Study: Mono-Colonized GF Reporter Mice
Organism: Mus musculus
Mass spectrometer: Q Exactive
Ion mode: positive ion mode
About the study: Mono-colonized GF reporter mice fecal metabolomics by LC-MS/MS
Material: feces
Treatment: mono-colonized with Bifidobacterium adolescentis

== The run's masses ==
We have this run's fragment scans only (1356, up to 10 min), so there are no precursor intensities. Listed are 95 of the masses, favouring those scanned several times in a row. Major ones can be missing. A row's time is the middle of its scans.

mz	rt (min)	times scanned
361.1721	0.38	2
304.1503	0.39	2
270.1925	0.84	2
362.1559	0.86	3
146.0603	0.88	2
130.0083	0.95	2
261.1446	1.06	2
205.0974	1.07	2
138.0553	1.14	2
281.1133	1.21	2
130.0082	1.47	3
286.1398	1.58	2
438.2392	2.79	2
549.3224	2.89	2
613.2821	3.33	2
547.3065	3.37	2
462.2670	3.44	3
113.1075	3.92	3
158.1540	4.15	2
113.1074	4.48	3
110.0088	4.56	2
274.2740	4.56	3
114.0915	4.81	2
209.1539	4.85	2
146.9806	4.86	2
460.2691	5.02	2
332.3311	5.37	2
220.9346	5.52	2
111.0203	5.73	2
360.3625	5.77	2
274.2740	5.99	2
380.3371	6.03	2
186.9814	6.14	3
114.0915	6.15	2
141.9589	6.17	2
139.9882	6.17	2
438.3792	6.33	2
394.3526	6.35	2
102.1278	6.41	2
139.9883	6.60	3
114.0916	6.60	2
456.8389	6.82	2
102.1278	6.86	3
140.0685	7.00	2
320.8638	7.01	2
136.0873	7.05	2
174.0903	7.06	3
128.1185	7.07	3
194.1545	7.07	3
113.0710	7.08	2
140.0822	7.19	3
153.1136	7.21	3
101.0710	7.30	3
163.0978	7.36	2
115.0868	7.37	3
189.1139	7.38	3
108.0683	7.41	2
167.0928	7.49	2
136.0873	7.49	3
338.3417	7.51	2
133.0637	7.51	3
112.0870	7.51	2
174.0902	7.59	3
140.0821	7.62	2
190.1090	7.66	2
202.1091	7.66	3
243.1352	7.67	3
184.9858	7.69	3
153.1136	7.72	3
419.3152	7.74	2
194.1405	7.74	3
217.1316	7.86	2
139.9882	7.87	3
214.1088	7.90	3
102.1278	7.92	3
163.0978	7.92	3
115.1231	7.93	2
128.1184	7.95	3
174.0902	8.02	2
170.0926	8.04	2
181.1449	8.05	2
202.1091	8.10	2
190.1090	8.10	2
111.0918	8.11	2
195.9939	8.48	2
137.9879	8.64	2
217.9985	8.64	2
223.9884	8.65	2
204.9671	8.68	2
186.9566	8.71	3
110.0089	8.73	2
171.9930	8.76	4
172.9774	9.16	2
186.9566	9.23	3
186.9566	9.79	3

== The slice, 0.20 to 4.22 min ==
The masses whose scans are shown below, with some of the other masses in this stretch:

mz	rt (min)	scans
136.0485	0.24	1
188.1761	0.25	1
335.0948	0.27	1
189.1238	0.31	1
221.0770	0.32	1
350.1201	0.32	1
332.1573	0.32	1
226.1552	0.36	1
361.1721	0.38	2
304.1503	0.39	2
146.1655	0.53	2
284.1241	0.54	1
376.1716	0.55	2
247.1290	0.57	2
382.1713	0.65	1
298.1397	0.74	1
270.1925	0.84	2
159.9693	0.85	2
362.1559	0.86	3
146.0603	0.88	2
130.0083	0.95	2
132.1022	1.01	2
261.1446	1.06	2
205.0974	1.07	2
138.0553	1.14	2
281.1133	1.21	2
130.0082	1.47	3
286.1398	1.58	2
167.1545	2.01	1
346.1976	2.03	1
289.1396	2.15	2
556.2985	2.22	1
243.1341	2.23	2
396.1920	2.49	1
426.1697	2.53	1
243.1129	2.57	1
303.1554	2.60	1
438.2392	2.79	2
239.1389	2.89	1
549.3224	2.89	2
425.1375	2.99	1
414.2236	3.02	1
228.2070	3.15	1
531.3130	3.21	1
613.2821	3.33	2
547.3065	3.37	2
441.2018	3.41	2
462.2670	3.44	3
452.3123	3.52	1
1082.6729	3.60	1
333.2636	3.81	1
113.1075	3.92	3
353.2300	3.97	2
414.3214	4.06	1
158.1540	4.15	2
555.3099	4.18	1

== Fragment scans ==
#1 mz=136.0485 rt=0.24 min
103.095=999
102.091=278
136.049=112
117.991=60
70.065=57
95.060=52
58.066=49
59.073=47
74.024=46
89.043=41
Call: Best ion formula, uncertain: C4H7N3NaO+. This ion alone may not settle the call.

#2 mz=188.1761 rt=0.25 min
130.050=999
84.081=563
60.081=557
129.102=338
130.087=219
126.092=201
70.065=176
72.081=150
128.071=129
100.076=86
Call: Neutral losses: C3H9N to 129.102. The ion is C9H22N3O+.
Chance of each structure: 15% N1-Acetylspermidine, CC(=O)NCCCNCCCCN as [M+H]+ | 11% C[N+](C)(C)CC(=O)NCCCCN as [M]+ (in silico) | 74% something else

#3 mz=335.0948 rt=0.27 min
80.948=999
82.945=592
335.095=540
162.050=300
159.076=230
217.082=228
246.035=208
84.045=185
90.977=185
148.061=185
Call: Small ions: 159.076 C6H11N2O3+, 148.061 C5H10NO4+, 84.045 C4H6NO+. Possible markers: 84.045 (glutamate or glutamine fragment). No confident formula. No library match.

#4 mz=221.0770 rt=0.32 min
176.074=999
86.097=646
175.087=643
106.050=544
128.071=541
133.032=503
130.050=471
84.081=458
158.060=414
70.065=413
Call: C7H13N2O6+; most likely C7H12N2O6 as [M+H]+. No structure assigned.

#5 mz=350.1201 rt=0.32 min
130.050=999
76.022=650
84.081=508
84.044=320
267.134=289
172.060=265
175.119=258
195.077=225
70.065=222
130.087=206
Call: Small ions: 130.087 C6H12NO2+, 130.050 C5H8NO3+, 84.081 C5H10N+, 84.044 C4H6NO+, 70.065 C4H8N+. Possible markers: 84.081 (lysine or pipecolate immonium), 84.044 (glutamate or glutamine fragment), 70.065 (proline immonium). Candidate ion formulas, none certain: C13H24N3O4S2+, score 0.37. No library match.

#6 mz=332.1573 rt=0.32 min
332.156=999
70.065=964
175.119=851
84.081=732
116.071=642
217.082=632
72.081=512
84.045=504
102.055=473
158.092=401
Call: Assigned product ions: 175.119 C6H15N4O2+, 70.065 C4H8N+. C12H22N5O6+; most likely C12H21N5O6 as [M+H]+. No structure assigned.

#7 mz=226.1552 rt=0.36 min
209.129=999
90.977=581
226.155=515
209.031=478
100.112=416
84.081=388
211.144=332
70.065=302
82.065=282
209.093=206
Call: Neutral losses: NH3 to 209.129. Assigned product ions: 209.129 C11H17N2O2+, 100.112 C6H14N+, 84.081 C5H10N+, 70.065 C4H8N+. Best ion formula, uncertain: C11H20N3O2+.

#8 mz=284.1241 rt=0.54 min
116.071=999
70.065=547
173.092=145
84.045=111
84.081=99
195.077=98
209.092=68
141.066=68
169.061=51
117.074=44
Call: Tentatively O=C1CCC(C(=O)NCC(=O)N2CCCC2C(=O)O)N1 or a related isomer (C12H17N3O5, [M+H]+).

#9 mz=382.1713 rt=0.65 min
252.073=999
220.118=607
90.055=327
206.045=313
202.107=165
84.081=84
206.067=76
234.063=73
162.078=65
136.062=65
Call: Neutral losses: C6H10O5 to 220.118, C6H12O6 to 202.107. Assigned ions: 220.118 C9H18NO5+, 90.055 C3H8NO2+. The ion is C15H28NO10+.

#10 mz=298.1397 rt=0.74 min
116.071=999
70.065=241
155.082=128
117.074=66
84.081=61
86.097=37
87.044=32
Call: Peaks explained: 116.071 C5H10NO2+, 70.065 C4H8N+. C13H20N3O5+; most likely C13H19N3O5 as [M+H]+. No structure assigned.
Chance of each structure for C13H19N3O5 [M+H]+: 22% CC(NC(=O)C1CCC(=O)N1)C(=O)N1CCCC1C(=O)O (in silico) | 78% something else

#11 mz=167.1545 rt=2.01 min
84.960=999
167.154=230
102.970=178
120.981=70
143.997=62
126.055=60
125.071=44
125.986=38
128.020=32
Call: Best ion formula, uncertain: C10H19N2+. The call may need more than this one scan. Some main peaks are unassigned, so the spectrum may be mixed.

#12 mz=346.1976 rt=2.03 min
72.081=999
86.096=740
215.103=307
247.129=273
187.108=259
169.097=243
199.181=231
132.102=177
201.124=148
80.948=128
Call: Fragments: 247.129 C10H19N2O5+, 215.103 C9H15N2O4+, 86.096 C5H12N+, 72.081 C4H10N+. Tentatively Val-Asp-Ile, CCC(C)C(NC(=O)C(CC(=O)O)NC(=O)C(N)C(C)C)C(=O)O or a related isomer (C15H27N3O6, [M+H]+). Likely class: Polypeptides.
Chance of each structure for C15H27N3O6 [M+H]+: 15% Val-Asp-Ile, CCC(C)C(NC(=O)C(CC(=O)O)NC(=O)C(N)C(C)C)C(=O)O | 6% Val-Asp-Leu, CC(C)CC(NC(=O)C(CC(=O)O)NC(=O)C(N)C(C)C)C(=O)O | 79% something else

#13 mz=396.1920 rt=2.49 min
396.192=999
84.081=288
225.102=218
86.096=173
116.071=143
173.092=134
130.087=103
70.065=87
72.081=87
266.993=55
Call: Best ion formula, uncertain: C22H26N3O4+.

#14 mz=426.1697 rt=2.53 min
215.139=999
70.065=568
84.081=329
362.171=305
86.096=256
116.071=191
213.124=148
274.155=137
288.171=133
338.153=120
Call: Best ion formula, uncertain: C19H28N3O6S+.

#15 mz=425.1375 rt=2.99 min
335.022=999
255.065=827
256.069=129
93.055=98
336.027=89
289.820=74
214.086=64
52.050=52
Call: Small ions: 93.055 C3H9O3+. Candidate ion formulas, none certain: C19H25N2O7S+, score 0.14. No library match.

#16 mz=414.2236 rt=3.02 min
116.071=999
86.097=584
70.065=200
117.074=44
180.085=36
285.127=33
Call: C19H32N3O7+; most likely C19H31N3O7 as [M+H]+. No structure assigned.

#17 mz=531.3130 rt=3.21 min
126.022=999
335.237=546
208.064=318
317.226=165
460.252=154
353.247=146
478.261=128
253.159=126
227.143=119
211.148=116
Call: Assigned ions: 478.261 C26H40NO5S+, 460.252 C26H38NO4S+, 227.143 C16H19O+, 211.148 C16H19+, 208.064 C7H14NO4S+, 126.022 C2H8NO3S+. Best ion formula, uncertain: C26H47N2O7S+. Likely class: Steroids and steroid derivatives.
Chance of each structure for C26H43NO7S [M+NH4]+: 14% CC(CCC(=O)NCCS(=O)(=O)O)C1CCC2C3C(=O)C(O)C4CC(O)CCC4(C)C3CCC12C (in silico) | 86% something else

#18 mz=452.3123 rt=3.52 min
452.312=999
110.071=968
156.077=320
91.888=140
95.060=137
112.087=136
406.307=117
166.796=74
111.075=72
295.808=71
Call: Neutral losses: CH2O2 to 406.307. C24H42N3O5+; most likely C24H41N3O5 as [M+H]+. No structure assigned. This scan alone may not settle the call.
Chance of each structure for C24H41N3O5 [M+H]+: 11% O=C(O)CCCCCCCCCCCCCCCCC(=O)NC(Cc1cnc[nH]1)C(=O)O (in silico) | 4% O=C(CCCCCCCC1OC1CCCCCCCCO)NC(Cc1cnc[nH]1)C(=O)O (in silico) | 85% something else

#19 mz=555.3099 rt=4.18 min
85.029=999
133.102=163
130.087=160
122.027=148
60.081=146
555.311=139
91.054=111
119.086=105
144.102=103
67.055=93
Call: Best ion formula, uncertain: C26H48N2NaO7S+. This ion alone may not settle the call.

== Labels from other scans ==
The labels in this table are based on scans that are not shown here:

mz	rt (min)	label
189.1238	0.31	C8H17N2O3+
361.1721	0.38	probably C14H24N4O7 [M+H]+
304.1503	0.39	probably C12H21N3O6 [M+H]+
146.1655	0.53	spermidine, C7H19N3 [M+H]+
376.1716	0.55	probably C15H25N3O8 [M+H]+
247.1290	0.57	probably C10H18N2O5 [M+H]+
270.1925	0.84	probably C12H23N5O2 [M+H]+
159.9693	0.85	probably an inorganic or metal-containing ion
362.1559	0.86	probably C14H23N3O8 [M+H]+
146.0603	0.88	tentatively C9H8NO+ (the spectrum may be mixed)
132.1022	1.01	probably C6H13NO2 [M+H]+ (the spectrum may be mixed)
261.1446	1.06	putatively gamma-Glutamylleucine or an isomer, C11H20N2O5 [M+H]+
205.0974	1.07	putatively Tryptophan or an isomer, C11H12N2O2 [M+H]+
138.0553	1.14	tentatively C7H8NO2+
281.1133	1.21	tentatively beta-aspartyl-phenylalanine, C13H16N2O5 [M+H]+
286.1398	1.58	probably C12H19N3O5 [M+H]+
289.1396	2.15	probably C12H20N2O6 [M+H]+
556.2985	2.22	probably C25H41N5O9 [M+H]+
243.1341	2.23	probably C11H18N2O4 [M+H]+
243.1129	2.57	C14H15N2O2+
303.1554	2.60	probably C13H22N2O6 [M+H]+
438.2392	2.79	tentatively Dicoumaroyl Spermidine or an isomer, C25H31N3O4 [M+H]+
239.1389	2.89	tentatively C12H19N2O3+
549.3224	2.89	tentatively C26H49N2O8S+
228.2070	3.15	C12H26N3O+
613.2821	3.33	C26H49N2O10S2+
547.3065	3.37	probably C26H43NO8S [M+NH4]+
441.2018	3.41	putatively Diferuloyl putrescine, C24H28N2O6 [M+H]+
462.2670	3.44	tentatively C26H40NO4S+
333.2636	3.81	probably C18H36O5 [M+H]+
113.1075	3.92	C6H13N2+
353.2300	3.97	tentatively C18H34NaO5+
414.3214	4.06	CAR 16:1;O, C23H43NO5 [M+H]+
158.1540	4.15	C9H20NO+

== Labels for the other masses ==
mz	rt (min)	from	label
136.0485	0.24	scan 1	tentatively C4H7N3NaO+
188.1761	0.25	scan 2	C9H22N3O+
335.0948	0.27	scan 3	unlabelled
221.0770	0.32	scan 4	probably C7H12N2O6 [M+H]+
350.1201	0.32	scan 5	unlabelled
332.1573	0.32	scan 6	probably C12H21N5O6 [M+H]+
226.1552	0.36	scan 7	tentatively C11H20N3O2+
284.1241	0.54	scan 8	tentatively O=C1CCC(C(=O)NCC(=O)N2CCCC2C(=O)O)N1 or an isomer, C12H17N3O5 [M+H]+
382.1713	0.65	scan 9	C15H28NO10+
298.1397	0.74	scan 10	probably C13H19N3O5 [M+H]+
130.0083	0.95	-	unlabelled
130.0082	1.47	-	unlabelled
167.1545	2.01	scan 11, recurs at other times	tentatively C10H19N2+ (the spectrum may be mixed) (perhaps background, or a peak's tail)
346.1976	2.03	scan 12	tentatively Val-Asp-Ile or an isomer, C15H27N3O6 [M+H]+
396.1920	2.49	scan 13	tentatively C22H26N3O4+
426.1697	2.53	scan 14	tentatively C19H28N3O6S+
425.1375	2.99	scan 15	unlabelled
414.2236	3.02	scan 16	probably C19H31N3O7 [M+H]+
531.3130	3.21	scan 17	tentatively C26H47N2O7S+
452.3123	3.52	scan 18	probably C24H41N3O5 [M+H]+
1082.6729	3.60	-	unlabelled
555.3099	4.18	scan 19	tentatively C26H48N2NaO7S+